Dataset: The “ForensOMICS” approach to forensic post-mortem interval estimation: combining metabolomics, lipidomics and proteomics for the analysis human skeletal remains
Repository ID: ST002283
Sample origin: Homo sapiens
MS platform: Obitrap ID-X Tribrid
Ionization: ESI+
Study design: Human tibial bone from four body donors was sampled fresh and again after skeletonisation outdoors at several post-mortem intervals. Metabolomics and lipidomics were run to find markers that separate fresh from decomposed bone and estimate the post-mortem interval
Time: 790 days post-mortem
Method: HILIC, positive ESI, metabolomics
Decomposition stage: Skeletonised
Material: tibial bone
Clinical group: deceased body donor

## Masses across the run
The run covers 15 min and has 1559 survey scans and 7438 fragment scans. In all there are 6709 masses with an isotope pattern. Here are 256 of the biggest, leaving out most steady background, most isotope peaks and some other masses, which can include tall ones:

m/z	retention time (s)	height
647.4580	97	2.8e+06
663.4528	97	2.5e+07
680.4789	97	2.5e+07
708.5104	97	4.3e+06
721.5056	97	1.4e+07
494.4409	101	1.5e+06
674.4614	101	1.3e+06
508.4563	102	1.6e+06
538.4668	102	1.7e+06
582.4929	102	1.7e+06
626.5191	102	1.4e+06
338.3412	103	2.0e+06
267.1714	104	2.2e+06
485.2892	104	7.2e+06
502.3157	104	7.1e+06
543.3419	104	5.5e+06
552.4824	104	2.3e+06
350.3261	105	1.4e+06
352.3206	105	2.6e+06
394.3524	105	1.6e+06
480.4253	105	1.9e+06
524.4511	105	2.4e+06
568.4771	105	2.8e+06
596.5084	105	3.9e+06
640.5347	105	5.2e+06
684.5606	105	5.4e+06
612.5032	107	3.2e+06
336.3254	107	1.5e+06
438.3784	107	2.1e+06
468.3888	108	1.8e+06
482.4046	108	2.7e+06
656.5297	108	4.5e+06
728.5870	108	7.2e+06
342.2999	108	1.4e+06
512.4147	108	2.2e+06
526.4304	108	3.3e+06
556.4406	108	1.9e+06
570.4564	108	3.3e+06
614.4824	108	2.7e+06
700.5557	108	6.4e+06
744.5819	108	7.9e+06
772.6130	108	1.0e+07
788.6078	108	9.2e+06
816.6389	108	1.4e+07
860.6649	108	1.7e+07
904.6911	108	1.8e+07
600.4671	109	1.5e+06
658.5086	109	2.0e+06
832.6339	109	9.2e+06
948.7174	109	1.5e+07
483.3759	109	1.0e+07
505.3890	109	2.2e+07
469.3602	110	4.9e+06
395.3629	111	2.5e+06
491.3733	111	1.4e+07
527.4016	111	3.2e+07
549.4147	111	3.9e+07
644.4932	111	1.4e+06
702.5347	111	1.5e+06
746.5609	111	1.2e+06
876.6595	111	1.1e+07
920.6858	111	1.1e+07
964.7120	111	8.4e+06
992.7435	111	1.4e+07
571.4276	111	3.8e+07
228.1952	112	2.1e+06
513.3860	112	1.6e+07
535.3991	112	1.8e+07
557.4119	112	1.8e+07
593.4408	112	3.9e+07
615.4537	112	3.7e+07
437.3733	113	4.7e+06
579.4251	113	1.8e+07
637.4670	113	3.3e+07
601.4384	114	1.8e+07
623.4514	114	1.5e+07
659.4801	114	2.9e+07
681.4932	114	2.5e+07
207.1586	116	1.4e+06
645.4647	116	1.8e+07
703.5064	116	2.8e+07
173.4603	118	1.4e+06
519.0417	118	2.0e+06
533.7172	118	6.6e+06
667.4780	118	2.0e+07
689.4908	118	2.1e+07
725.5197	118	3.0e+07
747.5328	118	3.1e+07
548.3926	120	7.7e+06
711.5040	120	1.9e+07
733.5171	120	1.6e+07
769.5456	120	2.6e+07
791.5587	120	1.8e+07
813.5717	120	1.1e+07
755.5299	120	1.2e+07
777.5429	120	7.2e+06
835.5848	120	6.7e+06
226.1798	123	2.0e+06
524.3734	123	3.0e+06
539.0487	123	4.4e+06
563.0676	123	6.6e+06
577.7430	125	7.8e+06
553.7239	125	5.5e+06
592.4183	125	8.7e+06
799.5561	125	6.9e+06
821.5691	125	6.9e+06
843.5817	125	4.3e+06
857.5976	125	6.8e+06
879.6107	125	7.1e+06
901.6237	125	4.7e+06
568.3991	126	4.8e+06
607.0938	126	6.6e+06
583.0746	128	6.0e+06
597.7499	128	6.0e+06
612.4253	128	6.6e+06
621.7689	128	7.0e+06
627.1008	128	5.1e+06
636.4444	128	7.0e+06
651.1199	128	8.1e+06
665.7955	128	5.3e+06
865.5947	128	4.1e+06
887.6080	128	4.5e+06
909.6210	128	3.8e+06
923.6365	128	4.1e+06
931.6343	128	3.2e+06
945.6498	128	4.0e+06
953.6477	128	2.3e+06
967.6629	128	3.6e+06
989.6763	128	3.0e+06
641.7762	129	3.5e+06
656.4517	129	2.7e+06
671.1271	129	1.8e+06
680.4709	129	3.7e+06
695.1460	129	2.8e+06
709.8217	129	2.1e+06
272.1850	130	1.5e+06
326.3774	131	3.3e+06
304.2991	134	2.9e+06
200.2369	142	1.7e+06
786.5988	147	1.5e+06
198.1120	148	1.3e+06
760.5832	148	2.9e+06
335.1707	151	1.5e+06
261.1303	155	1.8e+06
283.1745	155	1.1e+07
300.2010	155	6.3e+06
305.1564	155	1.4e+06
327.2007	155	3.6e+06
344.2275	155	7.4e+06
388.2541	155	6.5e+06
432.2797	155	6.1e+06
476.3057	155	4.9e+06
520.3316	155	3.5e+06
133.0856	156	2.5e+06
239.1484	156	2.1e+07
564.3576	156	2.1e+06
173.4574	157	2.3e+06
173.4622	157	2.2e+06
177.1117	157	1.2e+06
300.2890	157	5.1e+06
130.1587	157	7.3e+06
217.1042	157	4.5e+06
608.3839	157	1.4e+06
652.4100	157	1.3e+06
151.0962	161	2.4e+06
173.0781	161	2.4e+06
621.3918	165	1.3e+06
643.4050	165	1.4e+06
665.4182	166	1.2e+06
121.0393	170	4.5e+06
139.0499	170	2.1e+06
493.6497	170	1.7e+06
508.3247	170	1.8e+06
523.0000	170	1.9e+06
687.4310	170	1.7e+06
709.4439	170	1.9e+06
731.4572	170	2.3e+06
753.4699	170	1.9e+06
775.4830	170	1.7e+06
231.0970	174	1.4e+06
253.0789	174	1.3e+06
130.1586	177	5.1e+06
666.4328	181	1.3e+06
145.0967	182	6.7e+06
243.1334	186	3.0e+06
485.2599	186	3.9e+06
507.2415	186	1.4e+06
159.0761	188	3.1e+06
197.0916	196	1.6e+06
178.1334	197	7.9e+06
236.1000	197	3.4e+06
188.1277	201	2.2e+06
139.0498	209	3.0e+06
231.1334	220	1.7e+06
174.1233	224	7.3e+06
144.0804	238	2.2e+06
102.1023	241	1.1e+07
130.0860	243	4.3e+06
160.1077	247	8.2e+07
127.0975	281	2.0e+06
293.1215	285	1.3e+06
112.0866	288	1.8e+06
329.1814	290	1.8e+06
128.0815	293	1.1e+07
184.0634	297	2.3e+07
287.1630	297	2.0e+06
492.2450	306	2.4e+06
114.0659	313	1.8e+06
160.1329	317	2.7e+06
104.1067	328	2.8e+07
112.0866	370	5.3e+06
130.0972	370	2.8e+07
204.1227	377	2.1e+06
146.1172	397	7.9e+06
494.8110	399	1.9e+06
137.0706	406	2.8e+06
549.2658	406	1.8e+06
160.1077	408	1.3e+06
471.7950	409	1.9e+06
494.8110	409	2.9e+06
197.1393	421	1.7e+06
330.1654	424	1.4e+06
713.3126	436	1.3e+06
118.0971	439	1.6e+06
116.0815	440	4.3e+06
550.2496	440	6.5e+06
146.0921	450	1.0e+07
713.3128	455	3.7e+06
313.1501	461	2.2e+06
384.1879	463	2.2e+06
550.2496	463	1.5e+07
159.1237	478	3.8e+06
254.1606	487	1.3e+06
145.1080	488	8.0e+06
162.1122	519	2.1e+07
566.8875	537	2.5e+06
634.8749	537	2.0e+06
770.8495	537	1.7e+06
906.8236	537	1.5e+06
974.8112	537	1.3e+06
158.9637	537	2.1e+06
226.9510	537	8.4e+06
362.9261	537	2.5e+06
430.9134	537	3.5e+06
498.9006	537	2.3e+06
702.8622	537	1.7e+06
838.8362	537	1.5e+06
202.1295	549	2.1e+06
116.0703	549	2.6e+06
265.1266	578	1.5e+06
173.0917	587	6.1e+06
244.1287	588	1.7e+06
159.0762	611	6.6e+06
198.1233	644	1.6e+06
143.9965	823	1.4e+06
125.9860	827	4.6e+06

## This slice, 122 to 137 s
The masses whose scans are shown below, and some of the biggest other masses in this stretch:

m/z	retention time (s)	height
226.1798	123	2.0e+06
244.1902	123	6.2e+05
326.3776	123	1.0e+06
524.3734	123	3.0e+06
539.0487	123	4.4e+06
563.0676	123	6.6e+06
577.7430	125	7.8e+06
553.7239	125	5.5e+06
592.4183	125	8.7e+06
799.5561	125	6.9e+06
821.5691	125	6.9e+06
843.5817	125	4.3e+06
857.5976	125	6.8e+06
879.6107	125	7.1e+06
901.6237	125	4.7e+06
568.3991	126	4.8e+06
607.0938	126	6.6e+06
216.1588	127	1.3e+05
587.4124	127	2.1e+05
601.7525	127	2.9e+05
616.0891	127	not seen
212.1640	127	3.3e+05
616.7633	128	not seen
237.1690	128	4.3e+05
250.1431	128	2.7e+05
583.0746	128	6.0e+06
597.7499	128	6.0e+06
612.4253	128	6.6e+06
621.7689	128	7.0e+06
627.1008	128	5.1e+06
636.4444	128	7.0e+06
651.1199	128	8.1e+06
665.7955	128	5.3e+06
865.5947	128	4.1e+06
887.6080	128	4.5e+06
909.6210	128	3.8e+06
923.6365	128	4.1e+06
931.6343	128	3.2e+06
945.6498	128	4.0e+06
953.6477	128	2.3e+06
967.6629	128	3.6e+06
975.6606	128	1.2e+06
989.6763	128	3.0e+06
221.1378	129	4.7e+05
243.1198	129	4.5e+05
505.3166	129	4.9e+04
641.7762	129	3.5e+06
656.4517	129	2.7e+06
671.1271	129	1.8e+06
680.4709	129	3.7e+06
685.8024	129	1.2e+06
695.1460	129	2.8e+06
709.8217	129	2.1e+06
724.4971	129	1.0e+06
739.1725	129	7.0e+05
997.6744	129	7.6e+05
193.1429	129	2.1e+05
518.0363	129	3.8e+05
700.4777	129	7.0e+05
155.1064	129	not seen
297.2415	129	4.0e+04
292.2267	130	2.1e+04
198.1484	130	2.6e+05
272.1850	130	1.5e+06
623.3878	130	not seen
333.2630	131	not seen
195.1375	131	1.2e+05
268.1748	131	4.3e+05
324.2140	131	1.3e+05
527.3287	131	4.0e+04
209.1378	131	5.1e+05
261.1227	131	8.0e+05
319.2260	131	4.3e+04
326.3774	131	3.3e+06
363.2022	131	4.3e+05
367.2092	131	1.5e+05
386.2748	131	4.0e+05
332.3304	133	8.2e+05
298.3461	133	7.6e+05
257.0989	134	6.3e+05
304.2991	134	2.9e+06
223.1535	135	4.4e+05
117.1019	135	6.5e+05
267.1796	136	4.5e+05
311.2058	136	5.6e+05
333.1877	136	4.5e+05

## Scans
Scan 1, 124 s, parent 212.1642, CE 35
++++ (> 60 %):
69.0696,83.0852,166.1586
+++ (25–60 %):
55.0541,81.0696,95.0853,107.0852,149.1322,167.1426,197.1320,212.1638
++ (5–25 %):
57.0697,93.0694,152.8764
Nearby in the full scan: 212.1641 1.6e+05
Ion formula C12H22NO2+; adduct and structure open. Confidence 1.00.
Annotated peaks:
55.0541 C4H7+
57.0697 C4H9+
69.0696 C5H9+
81.0696 C6H9+
83.0852 C6H11+
93.0694 C7H9+
95.0853 C7H11+
107.0852 C8H11+
149.1322 C11H17+ loss of CH5NO2
166.1586 C11H20N+ loss of CH2O2
167.1426 C11H19O+ loss of CH3NO
212.1638 C12H22NO2+ (precursor)

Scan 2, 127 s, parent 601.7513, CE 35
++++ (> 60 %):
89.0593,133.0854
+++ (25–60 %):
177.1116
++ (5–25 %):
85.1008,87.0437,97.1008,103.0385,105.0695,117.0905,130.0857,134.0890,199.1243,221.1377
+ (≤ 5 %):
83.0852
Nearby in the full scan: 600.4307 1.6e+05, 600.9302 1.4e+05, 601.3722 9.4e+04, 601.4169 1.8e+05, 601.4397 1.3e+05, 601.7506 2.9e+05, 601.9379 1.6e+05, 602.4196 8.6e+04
No confident match or formula. The spectrum may be mixed.

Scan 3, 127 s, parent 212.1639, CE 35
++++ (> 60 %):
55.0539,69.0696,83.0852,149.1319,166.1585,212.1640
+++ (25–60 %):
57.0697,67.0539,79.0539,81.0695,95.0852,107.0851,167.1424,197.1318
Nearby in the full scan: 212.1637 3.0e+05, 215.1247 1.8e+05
Ion formula C12H22NO2+; adduct and structure open. This scan alone may not settle the call. Confidence 0.95.
Annotated peaks:
55.0539 C4H7+
57.0697 C4H9+
67.0539 C5H7+
69.0696 C5H9+
79.0539 C6H7+
81.0695 C6H9+
83.0852 C6H11+
95.0852 C7H11+
107.0851 C8H11+
149.1319 C11H17+ loss of CH5NO2
166.1585 C11H20N+ loss of CH2O2
167.1424 C11H19O+ loss of CH3NO
212.1640 C12H22NO2+ (precursor)

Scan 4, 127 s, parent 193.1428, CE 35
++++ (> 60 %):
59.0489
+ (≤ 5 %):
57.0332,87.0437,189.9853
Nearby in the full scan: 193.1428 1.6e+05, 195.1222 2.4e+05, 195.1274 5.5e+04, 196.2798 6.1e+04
C9H21O4+; most likely C9H20O4 as [M+H]+. No structure assigned. Confidence 0.98. Likely class: Organooxygen compounds.
Possible structures for C9H20O4 [M+H]+ (probability):
2-[2-(2-hydroxypropoxy)propoxy]propan-1-ol, CC(O)COC(C)COC(C)CO (21%)
3-[3-(3-hydroxypropoxy)propoxy]propan-1-ol, OCCCOCCCOCCCO (13%)
1-[2-(2-hydroxypropoxy)propoxy]propan-2-ol, CC(O)COCC(C)OCC(C)O (5%)
other (61%)
Annotated peaks:
57.0332 C3H5O+
59.0489 C3H7O+

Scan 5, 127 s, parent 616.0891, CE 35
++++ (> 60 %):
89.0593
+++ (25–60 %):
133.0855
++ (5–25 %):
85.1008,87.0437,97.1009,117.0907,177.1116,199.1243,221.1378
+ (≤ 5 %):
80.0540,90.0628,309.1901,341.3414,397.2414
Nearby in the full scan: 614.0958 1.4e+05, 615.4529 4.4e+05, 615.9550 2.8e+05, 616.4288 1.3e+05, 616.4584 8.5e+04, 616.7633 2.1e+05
No annotation.

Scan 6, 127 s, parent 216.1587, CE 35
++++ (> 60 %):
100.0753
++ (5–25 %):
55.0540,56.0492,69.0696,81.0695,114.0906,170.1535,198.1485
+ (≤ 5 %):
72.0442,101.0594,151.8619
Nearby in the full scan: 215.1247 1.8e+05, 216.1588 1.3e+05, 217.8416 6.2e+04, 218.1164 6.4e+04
C11H22NO3+; most likely C11H21NO3 as [M+H]+. No structure assigned. Confidence 0.92.
Annotated peaks:
55.0540 C4H7+
56.0492 C3H6N+
69.0696 C5H9+
81.0695 C6H9+
100.0753 C5H10NO+
101.0594 C5H9O2+
114.0906 C6H12NO+
170.1535 C10H20NO+ loss of CH2O2
198.1485 C11H20NO2+ loss of H2O

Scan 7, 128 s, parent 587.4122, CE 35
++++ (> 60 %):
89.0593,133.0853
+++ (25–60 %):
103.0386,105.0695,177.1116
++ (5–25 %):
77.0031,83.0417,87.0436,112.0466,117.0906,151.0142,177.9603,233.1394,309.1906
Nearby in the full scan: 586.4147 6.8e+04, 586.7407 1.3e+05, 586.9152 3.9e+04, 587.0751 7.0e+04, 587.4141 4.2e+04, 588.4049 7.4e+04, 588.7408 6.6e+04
Unassigned. The spectrum may be mixed.

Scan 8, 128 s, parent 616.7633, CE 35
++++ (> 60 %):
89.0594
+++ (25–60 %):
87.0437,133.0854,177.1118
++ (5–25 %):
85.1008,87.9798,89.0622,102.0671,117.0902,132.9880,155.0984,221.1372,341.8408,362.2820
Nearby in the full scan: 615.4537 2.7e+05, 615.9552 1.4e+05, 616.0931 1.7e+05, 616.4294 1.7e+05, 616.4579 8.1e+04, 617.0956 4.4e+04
Unknown.

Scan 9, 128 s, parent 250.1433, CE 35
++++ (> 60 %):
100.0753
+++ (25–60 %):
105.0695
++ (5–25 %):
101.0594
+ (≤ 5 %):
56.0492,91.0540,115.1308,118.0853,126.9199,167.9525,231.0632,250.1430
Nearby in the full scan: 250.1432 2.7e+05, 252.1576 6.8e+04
Ion formula C14H20NO3+; adduct and structure open. Confidence 0.98.
Annotated peaks:
100.0753 C5H10NO+
101.0594 C5H9O2+
105.0695 C8H9+
250.1430 C14H20NO3+ (precursor)

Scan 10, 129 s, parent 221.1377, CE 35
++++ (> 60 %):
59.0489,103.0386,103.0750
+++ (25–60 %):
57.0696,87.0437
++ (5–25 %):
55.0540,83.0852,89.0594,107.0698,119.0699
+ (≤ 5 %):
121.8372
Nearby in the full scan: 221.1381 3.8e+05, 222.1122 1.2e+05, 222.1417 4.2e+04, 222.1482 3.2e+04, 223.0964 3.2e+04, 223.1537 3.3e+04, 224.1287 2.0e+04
Ion formula C10H21O5+; adduct and structure open. Confidence 0.99.
Annotated peaks:
55.0540 C4H7+
57.0696 C4H9+
59.0489 C3H7O+
83.0852 C6H11+
87.0437 C4H7O2+
89.0594 C4H9O2+
103.0386 C4H7O3+
103.0750 C5H11O2+
107.0698 C4H11O3+
119.0699 C5H11O3+

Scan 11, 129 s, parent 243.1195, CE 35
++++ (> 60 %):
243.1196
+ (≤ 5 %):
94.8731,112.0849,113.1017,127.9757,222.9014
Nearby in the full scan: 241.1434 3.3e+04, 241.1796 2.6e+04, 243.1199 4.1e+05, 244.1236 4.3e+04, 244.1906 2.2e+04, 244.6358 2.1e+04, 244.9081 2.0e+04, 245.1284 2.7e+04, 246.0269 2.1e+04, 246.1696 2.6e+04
Ion formula C10H20NaO5+; adduct and structure open. Another ion of the same compound would help confirm this.

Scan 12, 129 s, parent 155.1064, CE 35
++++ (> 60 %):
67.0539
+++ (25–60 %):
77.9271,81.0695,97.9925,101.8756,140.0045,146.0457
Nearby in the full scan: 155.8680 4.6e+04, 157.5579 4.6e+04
Ion formula C9H15O2+; adduct and structure open. Some main peaks are unassigned, so the spectrum may be mixed.

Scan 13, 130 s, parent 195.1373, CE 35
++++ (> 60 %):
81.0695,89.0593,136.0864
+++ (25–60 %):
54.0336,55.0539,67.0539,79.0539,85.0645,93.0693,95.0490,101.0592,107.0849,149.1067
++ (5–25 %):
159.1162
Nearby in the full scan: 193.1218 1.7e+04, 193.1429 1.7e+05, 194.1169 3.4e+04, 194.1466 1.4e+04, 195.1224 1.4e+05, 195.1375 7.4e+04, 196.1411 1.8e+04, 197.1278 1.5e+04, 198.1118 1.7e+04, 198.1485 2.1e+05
C12H19O2+; most likely C12H18O2 as [M+H]+. No structure assigned. Confidence 0.81. The spectrum may be mixed.
Annotated peaks:
55.0539 C4H7+
67.0539 C5H7+
79.0539 C6H7+
81.0695 C6H9+
85.0645 C5H9O+
93.0693 C7H9+
95.0490 C6H7O+
101.0592 C5H9O2+ loss of C7H10
107.0849 C8H11+ loss of C4H8O2
159.1162 C12H15+ loss of 2 H2O

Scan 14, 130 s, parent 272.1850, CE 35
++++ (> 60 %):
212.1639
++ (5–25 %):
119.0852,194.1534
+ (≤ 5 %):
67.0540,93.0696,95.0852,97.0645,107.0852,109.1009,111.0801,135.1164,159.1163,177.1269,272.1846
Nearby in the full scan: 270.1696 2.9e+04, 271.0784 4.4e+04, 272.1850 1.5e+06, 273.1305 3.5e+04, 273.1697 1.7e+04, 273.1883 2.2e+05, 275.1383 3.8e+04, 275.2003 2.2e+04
C14H26NO4+; most likely C14H25NO4 as [M+H]+. No structure assigned. Confidence 0.72.
Annotated peaks:
119.0852 C9H11+
194.1534 C12H20NO+ loss of C2H6O3
212.1639 C12H22NO2+ loss of C2H4O2
272.1846 C14H26NO4+ (precursor)

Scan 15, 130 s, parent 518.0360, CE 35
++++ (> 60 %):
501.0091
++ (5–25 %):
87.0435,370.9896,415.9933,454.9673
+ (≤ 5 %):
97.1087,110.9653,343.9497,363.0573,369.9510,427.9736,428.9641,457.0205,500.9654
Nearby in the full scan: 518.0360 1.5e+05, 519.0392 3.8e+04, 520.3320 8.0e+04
Losses from the precursor: NH3 to 501.0091. Candidate ion formulas, none certain: C16H20BrF3N3O8+ 0.12.

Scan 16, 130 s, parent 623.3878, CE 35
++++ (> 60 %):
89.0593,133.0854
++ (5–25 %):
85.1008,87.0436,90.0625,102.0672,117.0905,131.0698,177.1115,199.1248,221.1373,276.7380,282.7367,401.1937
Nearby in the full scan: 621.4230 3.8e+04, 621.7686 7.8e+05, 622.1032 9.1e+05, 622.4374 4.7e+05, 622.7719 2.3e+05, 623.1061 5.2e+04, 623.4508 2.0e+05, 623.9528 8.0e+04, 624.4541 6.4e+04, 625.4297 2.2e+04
Not annotated.

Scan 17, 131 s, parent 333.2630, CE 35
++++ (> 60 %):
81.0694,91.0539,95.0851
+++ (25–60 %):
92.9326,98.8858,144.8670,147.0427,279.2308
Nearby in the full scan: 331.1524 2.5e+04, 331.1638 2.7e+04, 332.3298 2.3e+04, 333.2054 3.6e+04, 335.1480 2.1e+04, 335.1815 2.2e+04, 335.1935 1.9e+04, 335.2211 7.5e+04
C18H37O5+; most likely C18H36O5 as [M+H]+. No structure assigned. Confidence 0.72.
Annotated peaks:
81.0694 C6H9+
91.0539 C7H7+
95.0851 C7H11+
279.2308 C18H31O2+ loss of 3 H2O

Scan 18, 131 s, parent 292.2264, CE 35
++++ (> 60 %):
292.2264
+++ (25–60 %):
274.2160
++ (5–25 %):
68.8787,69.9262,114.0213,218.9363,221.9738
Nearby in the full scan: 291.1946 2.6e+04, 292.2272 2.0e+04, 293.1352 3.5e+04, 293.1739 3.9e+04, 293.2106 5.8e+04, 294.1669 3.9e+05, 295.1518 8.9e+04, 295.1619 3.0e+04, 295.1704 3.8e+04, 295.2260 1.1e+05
Ion formula C18H30NO2+; adduct and structure open.

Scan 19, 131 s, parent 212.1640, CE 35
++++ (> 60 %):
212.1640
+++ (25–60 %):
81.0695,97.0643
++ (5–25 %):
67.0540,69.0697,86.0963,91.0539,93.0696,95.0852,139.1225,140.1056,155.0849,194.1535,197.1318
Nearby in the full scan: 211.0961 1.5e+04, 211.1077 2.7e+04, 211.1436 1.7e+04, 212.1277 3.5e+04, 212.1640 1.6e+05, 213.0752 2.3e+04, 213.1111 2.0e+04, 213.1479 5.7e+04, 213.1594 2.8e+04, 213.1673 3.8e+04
Ion formula C12H22NO2+; adduct and structure open. Confidence 0.96.
Annotated peaks:
67.0540 C5H7+
69.0697 C5H9+
81.0695 C6H9+
86.0963 C5H12N+
91.0539 C7H7+
93.0696 C7H9+
95.0852 C7H11+
97.0643 C6H9O+
140.1056 C8H14NO+ loss of C4H8O
194.1535 C12H20NO+ loss of H2O
212.1640 C12H22NO2+ (precursor)

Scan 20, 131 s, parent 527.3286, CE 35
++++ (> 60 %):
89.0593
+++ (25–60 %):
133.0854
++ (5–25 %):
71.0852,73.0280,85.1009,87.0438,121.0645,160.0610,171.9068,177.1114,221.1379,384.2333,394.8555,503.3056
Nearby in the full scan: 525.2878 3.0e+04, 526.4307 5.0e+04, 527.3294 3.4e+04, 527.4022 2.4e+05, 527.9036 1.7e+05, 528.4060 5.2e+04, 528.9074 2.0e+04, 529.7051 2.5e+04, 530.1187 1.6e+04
Unknown. The spectrum may be mixed.

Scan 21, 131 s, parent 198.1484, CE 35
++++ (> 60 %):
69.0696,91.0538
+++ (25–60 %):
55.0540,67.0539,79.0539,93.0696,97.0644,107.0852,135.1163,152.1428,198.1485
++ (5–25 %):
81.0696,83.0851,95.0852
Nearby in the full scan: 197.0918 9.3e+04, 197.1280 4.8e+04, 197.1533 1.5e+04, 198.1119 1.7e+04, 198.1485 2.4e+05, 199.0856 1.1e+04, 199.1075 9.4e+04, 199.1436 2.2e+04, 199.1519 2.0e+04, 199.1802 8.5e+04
Ion formula C11H20NO2+; adduct and structure open. Confidence 0.96.
Annotated peaks:
55.0540 C4H7+
67.0539 C5H7+
69.0696 C5H9+
79.0539 C6H7+
81.0696 C6H9+
83.0851 C6H11+
91.0538 C7H7+
93.0696 C7H9+
95.0852 C7H11+
97.0644 C6H9O+
107.0852 C8H11+ loss of C3H9NO2
135.1163 C10H15+ loss of CH5NO2
152.1428 C10H18N+ loss of CH2O2
198.1485 C11H20NO2+ (precursor)

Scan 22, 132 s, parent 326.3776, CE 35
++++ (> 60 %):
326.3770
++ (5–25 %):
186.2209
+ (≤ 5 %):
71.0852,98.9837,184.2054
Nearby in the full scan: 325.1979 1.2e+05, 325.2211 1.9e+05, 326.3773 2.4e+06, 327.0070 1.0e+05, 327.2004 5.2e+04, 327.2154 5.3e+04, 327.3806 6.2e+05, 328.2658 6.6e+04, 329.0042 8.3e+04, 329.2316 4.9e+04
Ion formula C22H48N+; adduct and structure open. Confidence 1.00. Likely class: Organonitrogen compounds.
Annotated peaks:
71.0852 C5H11+
184.2054 C12H26N+
186.2209 C12H28N+
326.3770 C22H48N+ (precursor)

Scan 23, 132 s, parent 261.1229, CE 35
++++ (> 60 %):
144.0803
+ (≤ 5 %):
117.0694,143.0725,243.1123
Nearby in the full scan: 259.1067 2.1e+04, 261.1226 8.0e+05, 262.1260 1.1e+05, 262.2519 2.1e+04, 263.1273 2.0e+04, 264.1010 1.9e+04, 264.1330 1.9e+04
[M+H]+ of C14H16N2O3; best candidate, uncertain: O=C(O)CCC(=O)NCCc1c[nH]c2ccccc12. Confidence 0.59. Likely class: Indoles and derivatives.
Possible structures for C14H16N2O3 [M+H]+ (probability):
O=C(O)CCC(=O)NCCc1c[nH]c2ccccc12 (59%)
other (41%)
Annotated peaks:
144.0803 C10H10N+

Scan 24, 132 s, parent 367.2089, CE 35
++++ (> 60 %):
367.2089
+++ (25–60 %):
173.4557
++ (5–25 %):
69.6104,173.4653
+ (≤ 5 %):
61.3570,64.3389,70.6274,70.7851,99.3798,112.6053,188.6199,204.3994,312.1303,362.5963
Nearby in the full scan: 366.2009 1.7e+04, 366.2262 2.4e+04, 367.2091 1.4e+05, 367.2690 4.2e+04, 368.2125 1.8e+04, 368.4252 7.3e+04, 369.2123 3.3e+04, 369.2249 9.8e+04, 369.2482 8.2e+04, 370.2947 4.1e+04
Tentative composition C18H32NaO6+. This scan alone may not settle the call.

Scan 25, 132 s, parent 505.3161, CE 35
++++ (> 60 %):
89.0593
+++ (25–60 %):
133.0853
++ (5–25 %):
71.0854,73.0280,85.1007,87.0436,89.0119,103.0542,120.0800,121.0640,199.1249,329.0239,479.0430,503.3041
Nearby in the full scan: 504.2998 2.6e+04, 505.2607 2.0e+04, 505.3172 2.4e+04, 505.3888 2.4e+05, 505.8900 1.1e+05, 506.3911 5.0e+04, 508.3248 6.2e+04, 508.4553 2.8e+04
Candidate ion formulas, none certain: C29H45O7+ 0.17. The spectrum may be mixed.

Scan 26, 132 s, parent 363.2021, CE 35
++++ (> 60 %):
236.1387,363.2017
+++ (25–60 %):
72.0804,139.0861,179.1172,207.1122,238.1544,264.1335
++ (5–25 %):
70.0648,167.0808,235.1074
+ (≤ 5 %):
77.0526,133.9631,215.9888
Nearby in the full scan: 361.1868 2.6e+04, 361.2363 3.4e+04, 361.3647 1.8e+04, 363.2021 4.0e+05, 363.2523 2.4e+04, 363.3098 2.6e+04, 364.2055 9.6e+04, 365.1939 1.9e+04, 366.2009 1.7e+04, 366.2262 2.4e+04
Ion C18H27N4O4+; neutral C18H26N4O4, RDBE 8; structure open.
Annotated peaks:
70.0648 C4H8N+
72.0804 C4H10N+
139.0861 C7H11N2O+
167.0808 C8H11N2O2+
179.1172 C10H15N2O+
207.1122 C11H15N2O2+
235.1074 C12H15N2O3+
236.1387 C12H18N3O2+
238.1544 C12H20N3O2+
264.1335 C13H18N3O3+ loss of C5H9NO
363.2017 C18H27N4O4+ (precursor)

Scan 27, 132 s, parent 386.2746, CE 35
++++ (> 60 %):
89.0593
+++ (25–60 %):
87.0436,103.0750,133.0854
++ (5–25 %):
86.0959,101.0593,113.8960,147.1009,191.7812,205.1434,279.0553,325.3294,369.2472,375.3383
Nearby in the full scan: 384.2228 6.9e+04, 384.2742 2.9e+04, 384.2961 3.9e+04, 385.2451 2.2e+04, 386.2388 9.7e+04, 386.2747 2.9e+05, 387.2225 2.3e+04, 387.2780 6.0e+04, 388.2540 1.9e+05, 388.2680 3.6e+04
C17H40NO8+; most likely C17H36O8 as [M+NH4]+. No structure assigned. Confidence 0.95. Likely class: Organooxygen compounds.
Annotated peaks:
87.0436 C4H7O2+
89.0593 C4H9O2+
101.0593 C5H9O2+
103.0750 C5H11O2+
133.0854 C6H13O3+
147.1009 C7H15O3+
205.1434 C10H21O4+
369.2472 C17H37O8+ loss of NH3

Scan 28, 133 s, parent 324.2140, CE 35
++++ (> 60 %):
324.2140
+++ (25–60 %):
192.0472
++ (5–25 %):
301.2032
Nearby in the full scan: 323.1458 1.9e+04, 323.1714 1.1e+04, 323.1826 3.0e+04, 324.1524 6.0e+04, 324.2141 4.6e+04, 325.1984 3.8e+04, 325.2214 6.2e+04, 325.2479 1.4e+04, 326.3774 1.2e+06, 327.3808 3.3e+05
Tentative composition C16H31NNaO4+. This scan alone may not settle the call. The spectrum may be mixed.

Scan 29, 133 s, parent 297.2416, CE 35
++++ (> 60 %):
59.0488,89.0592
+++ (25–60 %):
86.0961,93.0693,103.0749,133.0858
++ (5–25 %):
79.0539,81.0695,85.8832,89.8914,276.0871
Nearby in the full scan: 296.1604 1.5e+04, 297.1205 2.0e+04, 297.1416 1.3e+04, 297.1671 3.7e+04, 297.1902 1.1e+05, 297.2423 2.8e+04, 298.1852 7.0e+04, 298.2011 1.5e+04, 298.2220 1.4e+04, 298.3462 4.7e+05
No confident match or formula. The spectrum may be mixed.

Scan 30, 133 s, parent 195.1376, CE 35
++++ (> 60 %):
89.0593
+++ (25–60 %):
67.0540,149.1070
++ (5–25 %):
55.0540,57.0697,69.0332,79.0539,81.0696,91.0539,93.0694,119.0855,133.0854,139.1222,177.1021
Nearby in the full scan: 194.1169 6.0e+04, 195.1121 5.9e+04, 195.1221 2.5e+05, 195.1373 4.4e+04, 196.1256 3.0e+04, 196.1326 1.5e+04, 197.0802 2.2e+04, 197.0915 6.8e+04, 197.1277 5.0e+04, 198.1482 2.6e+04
C12H19O2+; most likely C12H18O2 as [M+H]+. No structure assigned. Confidence 0.96.
Annotated peaks:
55.0540 C4H7+
57.0697 C4H9+
67.0540 C5H7+
69.0332 C4H5O+
79.0539 C6H7+
81.0696 C6H9+
91.0539 C7H7+
93.0694 C7H9+
119.0855 C9H11+ loss of C3H8O2

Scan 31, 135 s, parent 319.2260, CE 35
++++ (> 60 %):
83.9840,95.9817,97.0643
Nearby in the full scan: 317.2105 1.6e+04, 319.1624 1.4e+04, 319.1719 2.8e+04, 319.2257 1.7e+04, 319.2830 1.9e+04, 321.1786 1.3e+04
Tentative composition C20H31O3+. Confidence 0.89. The spectrum may be mixed.
Possible structures for C20H30O3 [M+H]+ (probability):
COC1CC2C3CCC4=CC(=O)CCC4(C)C3CCC2(C)C1O (10%)
CC12CCC(=O)C=C1C(O)CC1C2CCC2(C)C1CCC2(C)O (5%)
other (85%)
Annotated peaks:
83.9840 C3O3+•
97.0643 C6H9O+

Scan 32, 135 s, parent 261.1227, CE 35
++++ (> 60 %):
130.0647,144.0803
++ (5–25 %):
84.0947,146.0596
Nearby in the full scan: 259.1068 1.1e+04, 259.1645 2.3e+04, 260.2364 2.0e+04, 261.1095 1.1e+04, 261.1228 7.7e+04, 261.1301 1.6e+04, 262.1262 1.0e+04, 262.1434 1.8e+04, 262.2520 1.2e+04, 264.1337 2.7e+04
Ion formula C14H17N2O3+; adduct and structure open. Confidence 0.93.
Annotated peaks:
130.0647 C9H8N+
144.0803 C10H10N+
146.0596 C9H8NO+

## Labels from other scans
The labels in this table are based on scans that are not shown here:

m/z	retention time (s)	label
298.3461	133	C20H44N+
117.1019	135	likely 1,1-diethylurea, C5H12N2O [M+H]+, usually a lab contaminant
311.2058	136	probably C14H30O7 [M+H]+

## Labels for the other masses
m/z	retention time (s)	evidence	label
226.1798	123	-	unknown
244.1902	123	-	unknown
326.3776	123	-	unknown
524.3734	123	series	probably a PEG-type polymer or detergent, in a series with steps of C2H4O
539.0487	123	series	probably a PEG-type polymer or detergent, in a series with steps of C2H4O
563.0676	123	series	probably a PEG-type polymer or detergent, in a series with steps of C2H4O
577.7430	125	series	probably a PEG-type polymer or detergent, in a series with steps of C2H4O
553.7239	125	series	probably a PEG-type polymer or detergent, in a series with steps of C2H4O
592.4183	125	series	probably a PEG-type polymer or detergent, in a series with steps of C2H4O
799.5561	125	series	probably a PEG-type polymer or detergent, in a series with steps of C2H4O
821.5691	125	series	probably a PEG-type polymer or detergent, in a series with steps of C2H4O
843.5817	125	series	probably a PEG-type polymer or detergent, in a series with steps of C2H4O
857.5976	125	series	probably a PEG-type polymer or detergent, in a series with steps of C2H4O
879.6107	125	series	probably a PEG-type polymer or detergent, in a series with steps of C2H4O
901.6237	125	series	probably a PEG-type polymer or detergent, in a series with steps of C2H4O
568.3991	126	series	probably a PEG-type polymer or detergent, in a series with steps of C2H4O
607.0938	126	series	probably a PEG-type polymer or detergent, in a series with steps of C2H4O
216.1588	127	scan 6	probably C11H21NO3 [M+H]+
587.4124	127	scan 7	unknown
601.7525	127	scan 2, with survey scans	probably an isotope peak of 601.4167
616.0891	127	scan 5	unknown
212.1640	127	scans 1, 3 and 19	C12H22NO2+
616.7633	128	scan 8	unknown
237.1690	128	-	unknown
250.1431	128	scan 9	C14H20NO3+
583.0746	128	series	probably a PEG-type polymer or detergent, in a series with steps of C2H4O
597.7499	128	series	probably a PEG-type polymer or detergent, in a series with steps of C2H4O
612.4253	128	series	probably a PEG-type polymer or detergent, in a series with steps of C2H4O
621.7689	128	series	probably a PEG-type polymer or detergent, in a series with steps of C2H4O
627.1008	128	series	probably a PEG-type polymer or detergent, in a series with steps of C2H4O
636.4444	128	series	probably a PEG-type polymer or detergent, in a series with steps of C2H4O
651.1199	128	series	probably a PEG-type polymer or detergent, in a series with steps of C2H4O
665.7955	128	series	probably a PEG-type polymer or detergent, in a series with steps of C2H4O
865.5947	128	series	probably a PEG-type polymer or detergent, in a series with steps of C2H4O
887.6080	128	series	probably a PEG-type polymer or detergent, in a series with steps of C2H4O
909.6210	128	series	probably a PEG-type polymer or detergent, in a series with steps of C2H4O
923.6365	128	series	probably a PEG-type polymer or detergent, in a series with steps of C2H4O
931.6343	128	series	probably a PEG-type polymer or detergent, in a series with steps of C2H4O
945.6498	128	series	probably a PEG-type polymer or detergent, in a series with steps of C2H4O
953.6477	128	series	probably a PEG-type polymer or detergent, in a series with steps of C2H4O
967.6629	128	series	probably a PEG-type polymer or detergent, in a series with steps of C2H4O
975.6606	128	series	probably a PEG-type polymer or detergent, in a series with steps of C2H4O
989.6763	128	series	probably a PEG-type polymer or detergent, in a series with steps of C2H4O
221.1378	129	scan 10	C10H21O5+
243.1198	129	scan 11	probably C10H20NaO5+
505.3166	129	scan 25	unknown
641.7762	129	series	probably a PEG-type polymer or detergent, in a series with steps of C2H4O
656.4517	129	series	probably a PEG-type polymer or detergent, in a series with steps of C2H4O
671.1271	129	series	probably a PEG-type polymer or detergent, in a series with steps of C2H4O
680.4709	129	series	probably a PEG-type polymer or detergent, in a series with steps of C2H4O
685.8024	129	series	probably a PEG-type polymer or detergent, in a series with steps of C2H4O
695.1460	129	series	probably a PEG-type polymer or detergent, in a series with steps of C2H4O
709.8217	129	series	probably a PEG-type polymer or detergent, in a series with steps of C2H4O
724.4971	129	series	probably a PEG-type polymer or detergent, in a series with steps of C2H4O
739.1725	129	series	probably a PEG-type polymer or detergent, in a series with steps of C2H4O
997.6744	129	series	probably a PEG-type polymer or detergent, in a series with steps of C2H4O
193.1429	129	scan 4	probably C9H20O4 [M+H]+
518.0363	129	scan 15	unknown
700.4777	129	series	probably a PEG-type polymer or detergent, in a series with steps of C2H4O
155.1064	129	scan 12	probably C9H15O2+ (the spectrum may be mixed) (not in the survey scan, so doubtful)
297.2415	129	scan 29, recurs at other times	unknown (perhaps background, or a peak's tail)
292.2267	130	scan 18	probably C18H30NO2+
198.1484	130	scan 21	C11H20NO2+
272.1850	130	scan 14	probably C14H25NO4 [M+H]+
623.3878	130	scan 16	unknown
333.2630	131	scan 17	probably C18H36O5 [M+H]+ (not in the survey scan, so doubtful)
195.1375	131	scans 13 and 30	probably C12H18O2 [M+H]+ (the spectrum may be mixed)
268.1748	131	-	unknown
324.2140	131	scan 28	tentatively C16H31NNaO4+ (the spectrum may be mixed)
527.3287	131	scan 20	unknown
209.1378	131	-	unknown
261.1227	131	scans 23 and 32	tentatively O=C(O)CCC(=O)NCCc1c[nH]c2ccccc12, C14H16N2O3 [M+H]+
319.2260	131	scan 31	tentatively C20H31O3+ (the spectrum may be mixed)
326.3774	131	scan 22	C22H48N+
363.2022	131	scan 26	C18H27N4O4+
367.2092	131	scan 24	tentatively C18H32NaO6+
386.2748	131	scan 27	probably C17H36O8 [M+NH4]+
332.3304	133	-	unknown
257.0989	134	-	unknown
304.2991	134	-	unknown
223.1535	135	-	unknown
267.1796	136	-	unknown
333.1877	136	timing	probably [M+Na]+ of the molecule that gives 311.2058 (C14H30O7)

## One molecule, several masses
- At 136 s, 2 masses probably come from one molecule, C14H30O7: 311.2058 [M+H]+ and 333.1877 [M+Na]+.